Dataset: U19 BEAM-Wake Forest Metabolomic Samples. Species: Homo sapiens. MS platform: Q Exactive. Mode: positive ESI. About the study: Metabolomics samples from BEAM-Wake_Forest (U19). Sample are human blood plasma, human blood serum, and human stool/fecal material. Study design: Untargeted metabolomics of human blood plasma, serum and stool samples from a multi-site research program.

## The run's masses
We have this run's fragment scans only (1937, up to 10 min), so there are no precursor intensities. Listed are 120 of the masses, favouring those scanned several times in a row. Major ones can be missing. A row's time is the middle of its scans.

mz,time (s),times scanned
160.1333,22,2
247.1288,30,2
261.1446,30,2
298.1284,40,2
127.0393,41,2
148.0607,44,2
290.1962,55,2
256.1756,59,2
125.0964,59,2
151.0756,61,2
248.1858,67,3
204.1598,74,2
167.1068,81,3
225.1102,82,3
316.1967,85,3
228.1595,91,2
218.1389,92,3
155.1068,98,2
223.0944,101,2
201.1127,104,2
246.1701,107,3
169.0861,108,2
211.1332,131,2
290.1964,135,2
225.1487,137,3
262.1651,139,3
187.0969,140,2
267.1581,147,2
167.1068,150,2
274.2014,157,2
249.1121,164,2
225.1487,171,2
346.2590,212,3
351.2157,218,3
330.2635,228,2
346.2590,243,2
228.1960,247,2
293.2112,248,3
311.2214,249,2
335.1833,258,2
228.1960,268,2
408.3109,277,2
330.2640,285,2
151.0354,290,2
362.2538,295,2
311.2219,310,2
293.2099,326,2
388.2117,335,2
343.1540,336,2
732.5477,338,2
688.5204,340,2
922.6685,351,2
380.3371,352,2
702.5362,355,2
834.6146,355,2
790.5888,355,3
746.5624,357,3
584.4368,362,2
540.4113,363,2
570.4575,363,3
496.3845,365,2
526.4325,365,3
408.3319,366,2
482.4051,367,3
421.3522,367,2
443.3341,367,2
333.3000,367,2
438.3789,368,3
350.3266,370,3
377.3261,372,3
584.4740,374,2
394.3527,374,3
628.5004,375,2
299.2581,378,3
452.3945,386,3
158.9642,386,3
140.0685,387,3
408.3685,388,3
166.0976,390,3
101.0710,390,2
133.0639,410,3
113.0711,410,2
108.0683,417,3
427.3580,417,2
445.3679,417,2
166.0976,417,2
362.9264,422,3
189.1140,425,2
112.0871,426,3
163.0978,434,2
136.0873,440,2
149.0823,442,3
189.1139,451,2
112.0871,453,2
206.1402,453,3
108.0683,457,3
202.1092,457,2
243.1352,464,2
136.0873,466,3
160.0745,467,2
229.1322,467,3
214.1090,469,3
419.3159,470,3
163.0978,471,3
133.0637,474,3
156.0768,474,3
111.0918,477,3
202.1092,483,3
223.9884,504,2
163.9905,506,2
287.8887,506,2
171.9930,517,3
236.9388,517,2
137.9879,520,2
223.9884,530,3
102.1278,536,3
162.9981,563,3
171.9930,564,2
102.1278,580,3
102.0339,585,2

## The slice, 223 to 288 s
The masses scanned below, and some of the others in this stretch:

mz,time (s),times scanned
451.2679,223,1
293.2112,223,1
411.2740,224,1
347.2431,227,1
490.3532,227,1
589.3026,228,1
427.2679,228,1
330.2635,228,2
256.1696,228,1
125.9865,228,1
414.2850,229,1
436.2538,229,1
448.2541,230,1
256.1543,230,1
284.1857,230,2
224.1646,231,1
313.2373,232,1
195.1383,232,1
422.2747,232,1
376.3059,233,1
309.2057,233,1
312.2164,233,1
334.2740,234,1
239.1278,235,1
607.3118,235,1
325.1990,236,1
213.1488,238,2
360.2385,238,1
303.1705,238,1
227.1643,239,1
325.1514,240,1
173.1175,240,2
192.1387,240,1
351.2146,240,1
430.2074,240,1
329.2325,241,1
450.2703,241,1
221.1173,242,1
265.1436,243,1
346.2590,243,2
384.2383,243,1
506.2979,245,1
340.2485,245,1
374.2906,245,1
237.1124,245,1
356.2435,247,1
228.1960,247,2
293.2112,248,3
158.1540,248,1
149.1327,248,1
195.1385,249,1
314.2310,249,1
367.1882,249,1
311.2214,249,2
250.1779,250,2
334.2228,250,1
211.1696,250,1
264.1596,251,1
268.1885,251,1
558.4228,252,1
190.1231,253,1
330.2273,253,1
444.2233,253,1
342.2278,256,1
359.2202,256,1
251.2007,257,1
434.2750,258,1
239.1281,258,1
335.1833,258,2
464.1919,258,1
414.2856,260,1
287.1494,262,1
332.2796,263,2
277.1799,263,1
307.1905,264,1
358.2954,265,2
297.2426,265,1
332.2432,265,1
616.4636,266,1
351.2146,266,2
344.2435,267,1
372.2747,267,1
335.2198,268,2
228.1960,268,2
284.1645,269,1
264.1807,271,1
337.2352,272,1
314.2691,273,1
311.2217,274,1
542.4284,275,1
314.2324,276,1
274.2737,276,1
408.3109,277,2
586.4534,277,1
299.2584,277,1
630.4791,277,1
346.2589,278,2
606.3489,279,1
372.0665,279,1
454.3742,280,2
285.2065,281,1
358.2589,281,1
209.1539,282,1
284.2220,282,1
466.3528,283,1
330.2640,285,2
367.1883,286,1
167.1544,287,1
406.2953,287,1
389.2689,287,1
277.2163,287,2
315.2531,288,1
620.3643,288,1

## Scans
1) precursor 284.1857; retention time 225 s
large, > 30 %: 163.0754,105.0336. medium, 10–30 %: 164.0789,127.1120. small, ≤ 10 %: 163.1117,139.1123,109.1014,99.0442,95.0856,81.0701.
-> C15H26NO4+; most likely C15H22O4 as [M+NH4]+. No structure assigned. Much of the strong signal is not assigned to this ion.

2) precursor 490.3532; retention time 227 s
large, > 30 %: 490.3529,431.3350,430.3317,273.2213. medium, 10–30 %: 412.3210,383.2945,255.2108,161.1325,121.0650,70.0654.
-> C29H48NO5+; most likely C29H47NO5 as [M+H]+. No structure assigned. (p = 0.92).
Annotated peaks: 490.3529: C29H48NO5+ precursor; 430.3317: C27H44NO3+ (loss of C2H4O2); 412.3210: C27H42NO2+ (loss of C2H6O3); 383.2945: C26H39O2+ (loss of C3H9NO3); 273.2213: C19H29O+; 255.2108: C19H27+; 161.1325: C12H17+; 121.0650: C8H9O+; 70.0654: C4H8N+
Possible structures for C29H47NO5 [M+H]+ (probability): CC(=O)OC1CC(CO)CNC12OC1CC3C4CCC5CC(O)CCC5(C)C4CCC3(C)C1C2C (in silico), p=0.15; CC(=O)OC1CCC2(C)C(CCC3C2CCC2(C)C3CC3OC4(NCC(CO)CC4O)C(C)C32)C1 (in silico), p=0.03; other, p=0.82

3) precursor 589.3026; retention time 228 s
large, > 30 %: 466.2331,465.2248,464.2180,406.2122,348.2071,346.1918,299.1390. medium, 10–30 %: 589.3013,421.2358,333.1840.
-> C33H41N4O6+; most likely C33H40N4O6 as [M+H]+. No structure assigned. (p = 0.94). Likely class: Tetrapyrroles and derivatives.
Annotated peaks: 589.3013: C33H41N4O6+ precursor; 466.2331: C26H32N3O5+ (loss of C7H9NO); 464.2180: C26H30N3O5+ (loss of C7H11NO); 421.2358: C25H31N3O3+•; 406.2122: C24H28N3O3+ (loss of C9H13NO3); 348.2071: C22H26N3O+; 346.1918: C22H24N3O+; 333.1840: C21H23N3O+•; 299.1390: C17H19N2O3+

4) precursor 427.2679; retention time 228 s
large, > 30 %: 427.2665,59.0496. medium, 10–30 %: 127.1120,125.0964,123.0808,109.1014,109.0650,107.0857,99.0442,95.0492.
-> Ion formula probably C21H40NaO7+. This ion alone may not settle the call. (p = 0.60).
Annotated peaks: 427.2665: C21H40NaO7+ precursor; 127.1120: C8H15O+; 125.0964: C8H13O+; 123.0808: C8H11O+; 109.1014: C8H13+; 109.0650: C7H9O+; 107.0857: C8H11+; 99.0442: C5H7O2+; 95.0492: C6H7O+; 59.0496: C3H7O+

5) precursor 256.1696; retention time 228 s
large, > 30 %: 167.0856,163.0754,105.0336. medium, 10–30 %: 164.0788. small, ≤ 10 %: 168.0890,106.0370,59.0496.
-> Ion formula C17H22NO+; adduct and structure open. This scan alone may not settle the call. Much of the strong signal is not assigned to this ion.

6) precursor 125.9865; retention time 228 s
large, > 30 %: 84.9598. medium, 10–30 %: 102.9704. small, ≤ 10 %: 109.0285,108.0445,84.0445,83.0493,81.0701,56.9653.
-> Reads as calcium adduct ion (CaC3H4NO2+). (p = 0.65)

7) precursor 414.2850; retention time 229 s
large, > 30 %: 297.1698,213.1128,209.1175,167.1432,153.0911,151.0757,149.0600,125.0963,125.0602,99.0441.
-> Ion formula C22H40NO6+; adduct and structure open. (p = 0.99).
Annotated peaks: 297.1698: C16H25O5+ (loss of C6H15NO); 213.1128: C11H17O4+; 209.1175: C12H17O3+; 167.1432: C11H19O+; 153.0911: C9H13O2+; 151.0757: C9H11O2+; 149.0600: C9H9O2+; 125.0963: C8H13O+; 125.0602: C7H9O2+; 99.0441: C5H7O2+

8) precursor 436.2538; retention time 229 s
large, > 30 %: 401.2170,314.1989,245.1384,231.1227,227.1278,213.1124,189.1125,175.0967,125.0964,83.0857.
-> Ion formula C20H38NO9+; adduct and structure open. (p = 0.98).
Annotated peaks: 401.2170: C20H33O8+ (loss of H2O + NH3); 245.1384: C12H21O5+ (loss of C8H17NO4); 231.1227: C11H19O5+; 227.1278: C12H19O4+; 213.1124: C11H17O4+; 189.1125: C9H17O4+; 175.0967: C8H15O4+; 125.0964: C8H13O+; 83.0857: C6H11+

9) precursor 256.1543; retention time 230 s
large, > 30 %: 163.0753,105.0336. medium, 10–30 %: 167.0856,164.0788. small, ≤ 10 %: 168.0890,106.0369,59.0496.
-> Ion formula C13H22NO4+; adduct and structure open. (p = 1.00). Likely class: Benzene and substituted derivatives.
Annotated peaks: 167.0856: C13H11+; 163.0753: C10H11O2+; 105.0336: C7H5O+; 59.0496: C3H7O+ (loss of C10H15NO3)

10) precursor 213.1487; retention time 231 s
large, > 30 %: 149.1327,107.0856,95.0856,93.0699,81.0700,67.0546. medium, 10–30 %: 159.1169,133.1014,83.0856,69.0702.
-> Ion formula C12H21O3+; adduct and structure open. (p = 1.00).
Annotated peaks: 159.1169: C12H15+ (loss of 3 H2O); 149.1327: C11H17+ (loss of CH2O2 + H2O); 133.1014: C10H13+; 107.0856: C8H11+ (loss of C4H10O3); 95.0856: C7H11+ (loss of C5H10O3); 93.0699: C7H9+ (loss of C5H12O3); 83.0856: C6H11+ (loss of C6H10O3); 81.0700: C6H9+ (loss of C6H12O3); 69.0702: C5H9+ (loss of C7H12O3); 67.0546: C5H7+ (loss of C7H14O3)

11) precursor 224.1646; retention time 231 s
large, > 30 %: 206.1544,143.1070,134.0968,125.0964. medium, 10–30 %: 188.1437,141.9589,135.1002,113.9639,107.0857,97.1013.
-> Ion formula C13H22NO2+; adduct and structure open. (p = 1.00).
Annotated peaks: 206.1544: C13H20NO+ (loss of H2O); 188.1437: C13H18N+ (loss of 2 H2O); 143.1070: C8H15O2+ (loss of C5H7N); 134.0968: C9H12N+ (loss of C4H10O2); 125.0964: C8H13O+ (loss of C5H9NO); 107.0857: C8H11+ (loss of C5H11NO2); 97.1013: C7H13+ (loss of C6H9NO2)

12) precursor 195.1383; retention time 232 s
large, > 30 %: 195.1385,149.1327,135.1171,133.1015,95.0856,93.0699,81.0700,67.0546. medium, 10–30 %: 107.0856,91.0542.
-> Ion formula C12H19O2+; adduct and structure open. (p = 1.00).
Annotated peaks: 195.1385: C12H19O2+ precursor; 149.1327: C11H17+ (loss of CH2O2); 135.1171: C10H15+ (loss of C2H4O2); 133.1015: C10H13+ (loss of C2H6O2); 107.0856: C8H11+ (loss of C4H8O2); 95.0856: C7H11+ (loss of C5H8O2); 93.0699: C7H9+ (loss of C5H10O2); 91.0542: C7H7+ (loss of C5H12O2); 81.0700: C6H9+ (loss of C6H10O2); 67.0546: C5H7+ (loss of C7H12O2)

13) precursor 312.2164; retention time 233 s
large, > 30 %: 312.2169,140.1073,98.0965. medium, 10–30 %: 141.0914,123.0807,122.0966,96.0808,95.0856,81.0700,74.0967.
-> Level 4: C17H30NO4+.
Annotated peaks: 312.2169: C17H30NO4+ precursor; 141.0914: C8H13O2+ (loss of C9H17NO2); 140.1073: C8H14NO+ (loss of C9H16O3); 123.0807: C8H11O+ (loss of C9H19NO3); 122.0966: C8H12N+ (loss of C9H18O4); 98.0965: C6H12N+; 96.0808: C6H10N+; 95.0856: C7H11+; 81.0700: C6H9+; 74.0967: C4H12N+

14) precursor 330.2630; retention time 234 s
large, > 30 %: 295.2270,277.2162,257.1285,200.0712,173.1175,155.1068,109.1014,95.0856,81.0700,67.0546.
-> C18H36NO4+; most likely C18H32O4 as [M+NH4]+. No structure assigned. (p = 0.93).
Annotated peaks: 295.2270: C18H31O3+ (loss of H2O + NH3); 277.2162: C18H29O2+ (loss of 2 H2O + NH3); 173.1175: C9H17O3+ (loss of C9H19NO); 155.1068: C9H15O2+ (loss of C9H21NO2); 109.1014: C8H13+; 95.0856: C7H11+; 81.0700: C6H9+; 67.0546: C5H7+

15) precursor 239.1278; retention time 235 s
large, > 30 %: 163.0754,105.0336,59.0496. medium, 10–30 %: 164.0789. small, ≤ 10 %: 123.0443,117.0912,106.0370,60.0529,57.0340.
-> C13H19O4+; most likely C13H18O4 as [M+H]+. No structure assigned. (p = 0.99).
Annotated peaks: 163.0754: C10H11O2+ (loss of C3H8O2); 105.0336: C7H5O+ (loss of C6H14O3); 59.0496: C3H7O+ (loss of C10H12O3); 57.0340: C3H5O+ (loss of C10H14O3)
Possible structures for C13H18O4 [M+H]+ (probability): 1-(1-hydroxypropan-2-yloxy)propan-2-yl benzoate, CC(CO)OCC(C)OC(=O)c1ccccc1, p=0.05; 3-(3-hydroxypropoxy)propyl benzoate, O=C(OCCCOCCCO)c1ccccc1, p=0.04; 1-(2-hydroxypropoxy)propan-2-yl benzoate, CC(O)COCC(C)OC(=O)c1ccccc1, p=0.03; other, p=0.88

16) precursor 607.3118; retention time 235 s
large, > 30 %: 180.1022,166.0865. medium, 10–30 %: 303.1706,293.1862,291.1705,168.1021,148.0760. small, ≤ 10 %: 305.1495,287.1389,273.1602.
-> Ion formula C33H43N4O7+; adduct and structure open. (p = 0.97).
Annotated peaks: 305.1495: C16H21N2O4+; 303.1706: C17H23N2O3+; 293.1862: C16H25N2O3+; 291.1705: C16H23N2O3+; 287.1389: C16H19N2O3+; 273.1602: C16H21N2O2+; 180.1022: C10H14NO2+; 168.1021: C9H14NO2+; 166.0865: C9H12NO2+; 148.0760: C9H10NO+

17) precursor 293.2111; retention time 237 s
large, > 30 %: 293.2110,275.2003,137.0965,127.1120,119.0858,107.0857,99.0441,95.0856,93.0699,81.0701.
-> Ion formula C18H29O3+; adduct and structure open. (p = 1.00).
Annotated peaks: 293.2110: C18H29O3+ precursor; 275.2003: C18H27O2+ (loss of H2O); 137.0965: C9H13O+ (loss of C9H16O2); 127.1120: C8H15O+ (loss of C10H14O2); 119.0858: C9H11+ (loss of C9H18O3); 107.0857: C8H11+ (loss of C10H18O3); 99.0441: C5H7O2+ (loss of C13H22O); 95.0856: C7H11+ (loss of C11H18O3); 93.0699: C7H9+; 81.0701: C6H9+

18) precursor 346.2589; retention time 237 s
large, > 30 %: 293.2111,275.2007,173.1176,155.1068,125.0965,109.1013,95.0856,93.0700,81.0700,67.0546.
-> Ion formula C18H36NO5+; adduct and structure open. (p = 1.00).
Annotated peaks: 293.2111: C18H29O3+ (loss of 2 H2O + NH3); 275.2007: C18H27O2+; 173.1176: C9H17O3+ (loss of C9H19NO2); 155.1068: C9H15O2+ (loss of C9H21NO3); 125.0965: C8H13O+; 109.1013: C8H13+; 95.0856: C7H11+; 93.0700: C7H9+; 81.0700: C6H9+; 67.0546: C5H7+

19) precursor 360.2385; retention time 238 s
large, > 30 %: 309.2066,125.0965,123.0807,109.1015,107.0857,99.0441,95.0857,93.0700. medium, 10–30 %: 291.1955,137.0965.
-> C18H34NO6+; most likely C18H30O6 as [M+NH4]+. No structure assigned. (p = 0.96).
Annotated peaks: 137.0965: C9H13O+; 125.0965: C8H13O+; 123.0807: C8H11O+; 109.1015: C8H13+; 107.0857: C8H11+; 99.0441: C5H7O2+; 95.0857: C7H11+; 93.0700: C7H9+

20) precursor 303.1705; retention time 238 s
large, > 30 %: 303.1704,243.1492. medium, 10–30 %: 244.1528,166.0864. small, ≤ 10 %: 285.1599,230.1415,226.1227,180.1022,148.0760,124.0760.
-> Ion formula C17H23N2O3+; adduct and structure open. (p = 0.99). Likely class: Tetrapyrroles and derivatives. Possibly formed in the source.
Annotated peaks: 303.1704: C17H23N2O3+ precursor; 285.1599: C17H21N2O2+ (loss of H2O); 243.1492: C15H19N2O+ (loss of C2H4O2); 180.1022: C10H14NO2+ (loss of C7H9NO); 166.0864: C9H12NO2+ (loss of C8H11NO); 148.0760: C9H10NO+ (loss of C8H13NO2); 124.0760: C7H10NO+ (loss of C10H13NO2)

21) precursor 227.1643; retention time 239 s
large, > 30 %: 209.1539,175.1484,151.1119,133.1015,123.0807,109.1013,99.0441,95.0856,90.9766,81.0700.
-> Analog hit: 7-methylidene-10-oxo-4-propan-2-ylundec-5-enoic acid | C=C(C=CC(CCC(=O)O)C(C)C)CCC(C)=O | [M+H]+ | delta -26.0157 | -C2H2. Likely C13H22O3, observed as [M+H]+. The scaffold is a hypothesis.
Annotated peaks: 209.1539: C13H21O2+ (loss of H2O); 151.1119: C10H15O+ (loss of C3H8O2); 133.1015: C10H13+; 123.0807: C8H11O+ (loss of C5H12O2); 109.1013: C8H13+ (loss of C5H10O3); 99.0441: C5H7O2+ (loss of C8H16O); 95.0856: C7H11+ (loss of C6H12O3); 81.0700: C6H9+ (loss of C7H14O3)

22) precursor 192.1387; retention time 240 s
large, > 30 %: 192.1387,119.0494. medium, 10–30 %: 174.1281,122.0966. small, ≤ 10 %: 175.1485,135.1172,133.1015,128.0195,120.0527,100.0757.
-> Ion formula C12H18NO+; adduct and structure open. (p = 0.98).
Annotated peaks: 192.1387: C12H18NO+ precursor; 174.1281: C12H16N+ (loss of H2O); 135.1172: C10H15+ (loss of C2H3NO); 133.1015: C10H13+ (loss of C2H5NO); 122.0966: C8H12N+ (loss of C4H6O); 119.0494: C8H7O+ (loss of C4H11N); 100.0757: C5H10NO+ (loss of C7H8)

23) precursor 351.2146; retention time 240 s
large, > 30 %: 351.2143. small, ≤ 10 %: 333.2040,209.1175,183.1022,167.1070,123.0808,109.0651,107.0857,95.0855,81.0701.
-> Tentatively the lipid FA 18:2;O3 (C18H32O5, [M+Na]+). This ion alone may not settle the call. (p = 0.50).
Annotated peaks: 351.2143: C18H32NaO5+ precursor; 333.2040: C18H30NaO4+ (loss of H2O); 209.1175: C12H17O3+; 183.1022: C10H15O3+ (loss of C8H17NaO2); 167.1070: C10H15O2+ (loss of C8H17NaO3); 123.0808: C8H11O+; 109.0651: C7H9O+; 107.0857: C8H11+; 95.0855: C7H11+; 81.0701: C6H9+

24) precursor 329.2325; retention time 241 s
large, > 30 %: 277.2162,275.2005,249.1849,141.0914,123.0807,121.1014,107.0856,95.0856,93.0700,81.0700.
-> Comes out with scan 23, and together they fit one molecule, C18H32O5, as [M+Na]+ there and [M+H]+ here. That would make the ion C18H33O5+.
Annotated peaks: 275.2005: C18H27O2+ (loss of 3 H2O); 249.1849: C16H25O2+; 141.0914: C8H13O2+ (loss of C10H20O3); 123.0807: C8H11O+; 121.1014: C9H13+; 107.0856: C8H11+; 95.0856: C7H11+; 93.0700: C7H9+; 81.0700: C6H9+

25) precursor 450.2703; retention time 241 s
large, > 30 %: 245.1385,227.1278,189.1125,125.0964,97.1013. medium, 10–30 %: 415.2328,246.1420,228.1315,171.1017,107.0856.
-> Ion formula probably C21H40NO9+.
Annotated peaks: 415.2328: C21H35O8+ (loss of H2O + NH3); 245.1385: C12H21O5+; 227.1278: C12H19O4+; 189.1125: C9H17O4+; 171.1017: C9H15O3+; 125.0964: C8H13O+; 107.0856: C8H11+; 97.1013: C7H13+

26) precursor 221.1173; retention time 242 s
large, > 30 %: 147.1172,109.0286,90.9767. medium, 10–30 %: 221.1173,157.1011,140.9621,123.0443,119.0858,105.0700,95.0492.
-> Ion formula C13H17O3+; adduct and structure open. (p = 0.99).
Annotated peaks: 221.1173: C13H17O3+ precursor; 157.1011: C12H13+ (loss of CH2O2 + H2O); 147.1172: C11H15+ (loss of C2H2O3); 123.0443: C7H7O2+ (loss of C6H10O); 119.0858: C9H11+ (loss of C4H6O3); 109.0286: C6H5O2+ (loss of C7H12O); 105.0700: C8H9+ (loss of C5H8O3); 95.0492: C6H7O+ (loss of C7H10O2)

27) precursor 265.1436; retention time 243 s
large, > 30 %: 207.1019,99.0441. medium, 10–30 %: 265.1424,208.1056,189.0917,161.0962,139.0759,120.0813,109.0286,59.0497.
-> Level 4: C15H21O4+.
Annotated peaks: 265.1424: C15H21O4+ precursor; 207.1019: C12H15O3+ (loss of C3H6O); 189.0917: C12H13O2+ (loss of C3H8O2); 161.0962: C11H13O+ (loss of C4H8O3); 139.0759: C8H11O2+ (loss of C7H10O2); 109.0286: C6H5O2+ (loss of C9H16O2); 99.0441: C5H7O2+ (loss of C10H14O2); 59.0497: C3H7O+

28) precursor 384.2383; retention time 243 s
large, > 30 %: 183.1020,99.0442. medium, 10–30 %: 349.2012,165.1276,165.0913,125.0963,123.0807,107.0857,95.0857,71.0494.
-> Ion formula C20H34NO6+; adduct and structure open. (p = 0.97).
Annotated peaks: 349.2012: C20H29O5+ (loss of H2O + NH3); 183.1020: C10H15O3+; 165.1276: C11H17O+; 165.0913: C10H13O2+; 125.0963: C8H13O+; 123.0807: C8H11O+; 107.0857: C8H11+; 99.0442: C5H7O2+; 95.0857: C7H11+; 71.0494: C4H7O+

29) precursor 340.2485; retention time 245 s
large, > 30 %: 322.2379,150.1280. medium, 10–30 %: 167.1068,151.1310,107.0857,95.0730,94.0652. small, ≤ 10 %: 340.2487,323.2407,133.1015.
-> C19H34NO4+; most likely C19H33NO4 as [M+H]+. No structure assigned. (p = 0.88).
Annotated peaks: 340.2487: C19H34NO4+ precursor; 322.2379: C19H32NO3+ (loss of H2O); 167.1068: C10H15O2+ (loss of C9H19NO2); 150.1280: C10H16N+ (loss of C9H18O4); 133.1015: C10H13+; 107.0857: C8H11+; 94.0652: C6H8N+

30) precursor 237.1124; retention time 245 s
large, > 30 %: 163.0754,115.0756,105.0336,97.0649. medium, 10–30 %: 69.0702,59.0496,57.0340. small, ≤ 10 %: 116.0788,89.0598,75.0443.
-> C13H17O4+; most likely C13H16O4 as [M+H]+. No structure assigned. (p = 0.97).
Annotated peaks: 163.0754: C10H11O2+ (loss of C3H6O2); 115.0756: C6H11O2+ (loss of C7H6O2); 105.0336: C7H5O+ (loss of C6H12O3); 97.0649: C6H9O+ (loss of C7H8O3); 89.0598: C4H9O2+ (loss of C9H8O2); 75.0443: C3H7O2+ (loss of C10H10O2); 69.0702: C5H9+ (loss of C8H8O4); 59.0496: C3H7O+ (loss of C10H10O3); 57.0340: C3H5O+ (loss of C10H12O3)

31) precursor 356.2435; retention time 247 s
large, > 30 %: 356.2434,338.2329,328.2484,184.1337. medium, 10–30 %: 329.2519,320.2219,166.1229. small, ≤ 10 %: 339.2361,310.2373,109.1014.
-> Ion formula C19H34NO5+; adduct and structure open. (p = 0.98).
Annotated peaks: 356.2434: C19H34NO5+ precursor; 338.2329: C19H32NO4+ (loss of H2O); 328.2484: C18H34NO4+ (loss of CO); 320.2219: C19H30NO3+ (loss of 2 H2O); 310.2373: C18H32NO3+ (loss of CH2O2); 184.1337: C10H18NO2+ (loss of C9H16O3); 166.1229: C10H16NO+ (loss of C9H18O4); 109.1014: C8H13+

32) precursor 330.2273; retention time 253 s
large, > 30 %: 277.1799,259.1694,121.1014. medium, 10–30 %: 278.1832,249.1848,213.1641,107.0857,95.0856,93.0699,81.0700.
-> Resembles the [M+NH4]+ spectrum of alprostadil (CCCCCC(O)C=CC1C(O)CC(=O)C1CCCCCCC(=O)O, m/z 372.2744); the precursor differs by -C3H6. That gives C17H28O5 ([M+NH4]+). The link is tentative.
Annotated peaks: 277.1799: C17H25O3+ (loss of 2 H2O + NH3); 259.1694: C17H23O2+; 249.1848: C16H25O2+; 213.1641: C16H21+; 121.1014: C9H13+; 95.0856: C7H11+; 93.0699: C7H9+; 81.0700: C6H9+

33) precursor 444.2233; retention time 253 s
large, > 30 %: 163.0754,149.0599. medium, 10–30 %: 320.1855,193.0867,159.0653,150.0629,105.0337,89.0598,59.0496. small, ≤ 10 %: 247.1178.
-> C21H34NO9+; most likely C21H30O9 as [M+NH4]+. No structure assigned. (p = 0.95).
Annotated peaks: 320.1855: C18H26NO4+ (loss of C3H8O5); 247.1178: C11H19O6+ (loss of C10H15NO3); 193.0867: C11H13O3+; 163.0754: C10H11O2+; 159.0653: C7H11O4+; 149.0599: C9H9O2+; 105.0337: C7H5O+; 89.0598: C4H9O2+; 59.0496: C3H7O+

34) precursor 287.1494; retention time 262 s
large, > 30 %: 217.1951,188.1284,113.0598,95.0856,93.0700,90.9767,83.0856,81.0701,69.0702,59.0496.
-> Ion formula C14H23O6+; adduct and structure open. (p = 0.94).
Annotated peaks: 113.0598: C6H9O2+ (loss of C8H14O4); 95.0856: C7H11+ (loss of C7H12O6); 93.0700: C7H9+ (loss of C7H14O6); 83.0856: C6H11+; 81.0701: C6H9+; 69.0702: C5H9+; 59.0496: C3H7O+

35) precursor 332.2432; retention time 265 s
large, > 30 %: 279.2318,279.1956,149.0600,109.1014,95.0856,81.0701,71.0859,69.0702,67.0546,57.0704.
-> C17H34NO5+; most likely C17H30O5 as [M+NH4]+. No structure assigned. (p = 0.92).
Annotated peaks: 279.1956: C17H27O3+ (loss of 2 H2O + NH3); 149.0600: C9H9O2+; 109.1014: C8H13+; 95.0856: C7H11+; 81.0701: C6H9+; 71.0859: C5H11+; 69.0702: C5H9+; 67.0546: C5H7+; 57.0704: C4H9+

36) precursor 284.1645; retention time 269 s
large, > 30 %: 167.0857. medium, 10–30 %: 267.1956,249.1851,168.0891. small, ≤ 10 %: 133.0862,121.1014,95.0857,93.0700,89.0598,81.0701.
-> Ion formula C18H22NO2+; adduct and structure open. (p = 0.99).
Annotated peaks: 167.0857: C13H11+ (loss of C5H11NO2); 121.1014: C9H13+ (loss of C9H9NO2); 95.0857: C7H11+ (loss of C11H11NO2); 93.0700: C7H9+ (loss of C11H13NO2); 81.0701: C6H9+
Possible structures for C18H18O2 [M+NH4]+ (probability): benzhydryl 3-methylbut-2-enoate, CC(C)=CC(=O)OC(c1ccccc1)c1ccccc1, p=0.09; CC=C(C)C(=O)OC(c1ccccc1)c1ccccc1 (in silico), p=0.03; other, p=0.88

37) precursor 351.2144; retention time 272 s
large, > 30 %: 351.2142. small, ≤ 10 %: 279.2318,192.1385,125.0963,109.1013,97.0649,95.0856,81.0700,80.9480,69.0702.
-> C18H32NaO5+; most likely C18H32O5 as [M+Na]+. No structure assigned. (p = 0.91).
Annotated peaks: 351.2142: C18H32NaO5+ precursor; 125.0963: C8H13O+; 109.1013: C8H13+; 97.0649: C6H9O+; 95.0856: C7H11+; 81.0700: C6H9+; 69.0702: C5H9+

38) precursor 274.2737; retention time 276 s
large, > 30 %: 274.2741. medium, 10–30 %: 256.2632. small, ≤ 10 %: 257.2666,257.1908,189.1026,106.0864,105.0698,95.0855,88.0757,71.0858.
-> Ion formula probably C16H36NO2+. (p = 0.76).
Annotated peaks: 274.2741: C16H36NO2+ precursor; 256.2632: C16H34NO+ (loss of H2O); 106.0864: C4H12NO2+ (loss of C12H24); 95.0855: C7H11+; 88.0757: C4H10NO+ (loss of C12H26O); 71.0858: C5H11+

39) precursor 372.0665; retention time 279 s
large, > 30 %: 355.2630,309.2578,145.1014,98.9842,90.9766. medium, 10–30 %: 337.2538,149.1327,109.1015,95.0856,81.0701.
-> Likely inorganic or metal-containing ion. This scan alone may not settle the call. (p = 0.78)

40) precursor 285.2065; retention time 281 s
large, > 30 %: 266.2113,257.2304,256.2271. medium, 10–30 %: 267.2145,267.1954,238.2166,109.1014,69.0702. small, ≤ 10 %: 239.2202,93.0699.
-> Ion formula probably C16H29O4+. This scan alone may not settle the call. Much of the strong signal is not assigned to this ion.

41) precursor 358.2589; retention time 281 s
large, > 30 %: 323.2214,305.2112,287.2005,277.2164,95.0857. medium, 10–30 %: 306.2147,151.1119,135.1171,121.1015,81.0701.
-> Ion formula C19H36NO5+; adduct and structure open. (p = 0.99).
Annotated peaks: 323.2214: C19H31O4+ (loss of H2O + NH3); 305.2112: C19H29O3+ (loss of 2 H2O + NH3); 287.2005: C19H27O2+; 277.2164: C18H29O2+; 151.1119: C10H15O+; 135.1171: C10H15+; 121.1015: C9H13+; 95.0857: C7H11+; 81.0701: C6H9+

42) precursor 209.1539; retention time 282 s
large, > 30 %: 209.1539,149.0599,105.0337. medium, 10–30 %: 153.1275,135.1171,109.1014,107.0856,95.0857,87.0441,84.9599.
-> Ion formula probably C13H21O2+. (p = 0.67).
Annotated peaks: 209.1539: C13H21O2+ precursor; 153.1275: C10H17O+ (loss of C3H4O); 135.1171: C10H15+ (loss of C3H6O2); 109.1014: C8H13+ (loss of C5H8O2); 107.0856: C8H11+ (loss of C5H10O2); 105.0337: C7H5O+; 95.0857: C7H11+ (loss of C6H10O2); 87.0441: C4H7O2+ (loss of C9H14)

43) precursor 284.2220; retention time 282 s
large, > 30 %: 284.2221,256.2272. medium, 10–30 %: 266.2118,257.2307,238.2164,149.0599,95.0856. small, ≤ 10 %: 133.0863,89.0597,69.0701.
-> Ion formula C16H30NO3+; adduct and structure open. (p = 0.96).
Annotated peaks: 284.2221: C16H30NO3+ precursor; 266.2118: C16H28NO2+ (loss of H2O); 256.2272: C15H30NO2+ (loss of CO); 238.2164: C15H28NO+ (loss of CH2O2); 149.0599: C9H9O2+; 95.0856: C7H11+ (loss of C9H19NO3); 69.0701: C5H9+

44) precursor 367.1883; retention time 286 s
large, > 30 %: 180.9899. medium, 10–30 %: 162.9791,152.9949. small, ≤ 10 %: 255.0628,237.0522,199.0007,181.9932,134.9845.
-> C18H32KO5+; most likely C18H32O5 as [M+K]+. No structure assigned. This ion alone may not settle the call. (p = 0.90).
Annotated peaks: 255.0628: C10H16KO5+ (loss of C8H16); 237.0522: C10H14KO4+ (loss of C8H18O); 180.9899: C6H6KO4+ (loss of C12H26O); 162.9791: C6H4KO3+; 152.9949: C5H6KO3+; 134.9845: C5H4KO2+

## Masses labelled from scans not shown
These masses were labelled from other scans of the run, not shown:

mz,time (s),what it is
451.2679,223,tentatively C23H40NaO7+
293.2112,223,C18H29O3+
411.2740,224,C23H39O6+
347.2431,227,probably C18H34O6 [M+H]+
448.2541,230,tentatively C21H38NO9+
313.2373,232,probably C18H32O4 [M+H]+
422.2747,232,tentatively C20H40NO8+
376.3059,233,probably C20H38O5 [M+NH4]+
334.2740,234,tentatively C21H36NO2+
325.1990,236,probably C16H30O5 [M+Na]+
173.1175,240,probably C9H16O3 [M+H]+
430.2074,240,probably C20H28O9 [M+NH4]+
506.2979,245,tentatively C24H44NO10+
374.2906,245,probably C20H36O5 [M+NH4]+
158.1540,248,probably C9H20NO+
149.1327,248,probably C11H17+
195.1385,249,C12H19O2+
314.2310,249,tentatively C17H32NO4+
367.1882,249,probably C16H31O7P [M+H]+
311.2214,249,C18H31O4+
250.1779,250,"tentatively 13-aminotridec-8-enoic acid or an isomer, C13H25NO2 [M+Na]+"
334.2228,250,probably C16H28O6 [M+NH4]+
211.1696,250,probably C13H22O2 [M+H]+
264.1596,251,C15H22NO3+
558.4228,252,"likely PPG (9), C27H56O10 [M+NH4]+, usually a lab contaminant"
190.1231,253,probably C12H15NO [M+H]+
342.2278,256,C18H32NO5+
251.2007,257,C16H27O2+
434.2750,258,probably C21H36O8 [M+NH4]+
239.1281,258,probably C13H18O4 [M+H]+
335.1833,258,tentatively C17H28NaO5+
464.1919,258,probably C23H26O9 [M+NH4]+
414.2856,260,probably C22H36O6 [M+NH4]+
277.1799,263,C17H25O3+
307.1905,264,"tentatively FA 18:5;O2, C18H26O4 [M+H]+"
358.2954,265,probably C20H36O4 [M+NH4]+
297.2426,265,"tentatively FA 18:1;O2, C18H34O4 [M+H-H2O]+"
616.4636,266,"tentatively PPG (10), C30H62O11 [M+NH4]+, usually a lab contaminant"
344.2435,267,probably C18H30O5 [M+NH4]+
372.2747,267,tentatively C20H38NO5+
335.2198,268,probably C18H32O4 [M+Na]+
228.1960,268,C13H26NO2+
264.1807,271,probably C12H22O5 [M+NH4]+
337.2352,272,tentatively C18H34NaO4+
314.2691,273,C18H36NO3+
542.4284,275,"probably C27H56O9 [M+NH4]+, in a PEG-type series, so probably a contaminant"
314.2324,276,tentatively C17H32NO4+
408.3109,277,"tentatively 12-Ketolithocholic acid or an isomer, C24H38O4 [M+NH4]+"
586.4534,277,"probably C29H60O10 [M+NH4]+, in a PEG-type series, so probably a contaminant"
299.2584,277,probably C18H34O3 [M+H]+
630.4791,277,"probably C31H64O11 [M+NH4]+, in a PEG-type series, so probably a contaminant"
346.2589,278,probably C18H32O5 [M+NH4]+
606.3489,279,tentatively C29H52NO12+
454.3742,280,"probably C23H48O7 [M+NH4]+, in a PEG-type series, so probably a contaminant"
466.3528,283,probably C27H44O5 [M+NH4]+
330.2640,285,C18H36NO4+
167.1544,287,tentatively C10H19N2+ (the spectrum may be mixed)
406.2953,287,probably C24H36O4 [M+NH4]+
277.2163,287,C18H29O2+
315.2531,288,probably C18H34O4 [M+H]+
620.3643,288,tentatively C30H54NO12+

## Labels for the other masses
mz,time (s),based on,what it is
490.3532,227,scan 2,probably C29H47NO5 [M+H]+
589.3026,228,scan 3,probably C33H40N4O6 [M+H]+
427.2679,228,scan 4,tentatively C21H40NaO7+
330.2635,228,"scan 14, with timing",probably [M+NH4]+ of the molecule that gives 313.2373 (C18H32O4)
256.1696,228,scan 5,probably C17H22NO+ (the spectrum may be mixed)
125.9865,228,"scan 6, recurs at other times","probably a calcium adduct ion (perhaps background, or a peak's tail)"
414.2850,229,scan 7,C22H40NO6+
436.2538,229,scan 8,C20H38NO9+
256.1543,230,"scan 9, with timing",probably [M+NH4]+ of the molecule that gives 239.1278 (C13H18O4)
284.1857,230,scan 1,probably C15H22O4 [M+NH4]+ (the spectrum may be mixed)
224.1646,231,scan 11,C13H22NO2+
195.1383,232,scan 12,C12H19O2+
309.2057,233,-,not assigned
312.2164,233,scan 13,C17H30NO4+
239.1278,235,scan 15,probably C13H18O4 [M+H]+
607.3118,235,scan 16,C33H43N4O7+
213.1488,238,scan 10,C12H21O3+
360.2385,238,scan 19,probably C18H30O6 [M+NH4]+
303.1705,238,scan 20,C17H23N2O3+
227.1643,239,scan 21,probably C13H22O3 [M+H]+
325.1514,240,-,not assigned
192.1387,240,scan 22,C12H18NO+
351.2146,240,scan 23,"tentatively FA 18:2;O3, C18H32O5 [M+Na]+"
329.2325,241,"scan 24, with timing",probably [M+H]+ of the molecule that gives 351.2146 (tentatively FA 18:2;O3)
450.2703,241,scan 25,tentatively C21H40NO9+
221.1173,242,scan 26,C13H17O3+
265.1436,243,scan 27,C15H21O4+
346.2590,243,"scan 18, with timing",probably [M+NH4]+ of the molecule that gives 351.2146 (tentatively FA 18:2;O3)
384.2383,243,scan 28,C20H34NO6+
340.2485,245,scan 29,probably C19H33NO4 [M+H]+
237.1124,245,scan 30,probably C13H16O4 [M+H]+
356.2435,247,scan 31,C19H34NO5+
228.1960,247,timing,probably [M+H]+ of the molecule that gives 250.1779 (tentatively 13-aminotridec-8-enoic acid or an isomer)
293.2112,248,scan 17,C18H29O3+
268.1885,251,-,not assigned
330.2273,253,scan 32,probably C17H28O5 [M+NH4]+
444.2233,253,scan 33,probably C21H30O9 [M+NH4]+
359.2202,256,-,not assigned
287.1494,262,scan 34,C14H23O6+
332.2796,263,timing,probably [M+NH4]+ of the molecule that gives 297.2426 (tentatively FA 18:1;O2)
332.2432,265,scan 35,probably C17H30O5 [M+NH4]+
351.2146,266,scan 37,probably C18H32O5 [M+Na]+
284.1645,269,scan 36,C18H22NO2+
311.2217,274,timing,probably [M+H-H2O]+ of the molecule that gives 346.2589 (C18H32O5)
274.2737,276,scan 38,tentatively C16H36NO2+
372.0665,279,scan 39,probably an inorganic or metal-containing ion
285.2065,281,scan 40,tentatively C16H29O4+ (the spectrum may be mixed)
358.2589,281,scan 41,C19H36NO5+
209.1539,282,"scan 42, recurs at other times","tentatively C13H21O2+ (perhaps background, or a peak's tail)"
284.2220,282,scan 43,C16H30NO3+
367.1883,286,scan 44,probably C18H32O5 [M+K]+
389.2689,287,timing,probably [M+H]+ of the molecule that gives 406.2953 (C24H36O4)

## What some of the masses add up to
- At 232 s, 2 masses probably come from one molecule, C18H32O4: 313.2373 [M+H]+ and 330.2635 [M+NH4]+.
- At 235 s, 2 masses probably come from one molecule, C13H18O4: 239.1278 [M+H]+ and 256.1543 [M+NH4]+.
- At 240 s, 3 masses probably come from one molecule, tentatively FA 18:2;O3 (C18H32O5): 351.2146 [M+Na]+, 329.2325 [M+H]+ and 346.2590 [M+NH4]+.
- At 250 s, 2 masses probably come from one molecule, tentatively 13-aminotridec-8-enoic acid or an isomer (C13H25NO2): 250.1779 [M+Na]+ and 228.1960 [M+H]+.
- At 265 s, 2 masses probably come from one molecule, tentatively FA 18:1;O2 (C18H34O4): 297.2426 [M+H-H2O]+ and 332.2796 [M+NH4]+.
- At 278 s, 2 masses probably come from one molecule, C18H32O5: 346.2589 [M+NH4]+ and 311.2217 [M+H-H2O]+.
- At 287 s, 2 masses probably come from one molecule, C24H36O4: 406.2953 [M+NH4]+ and 389.2689 [M+H]+.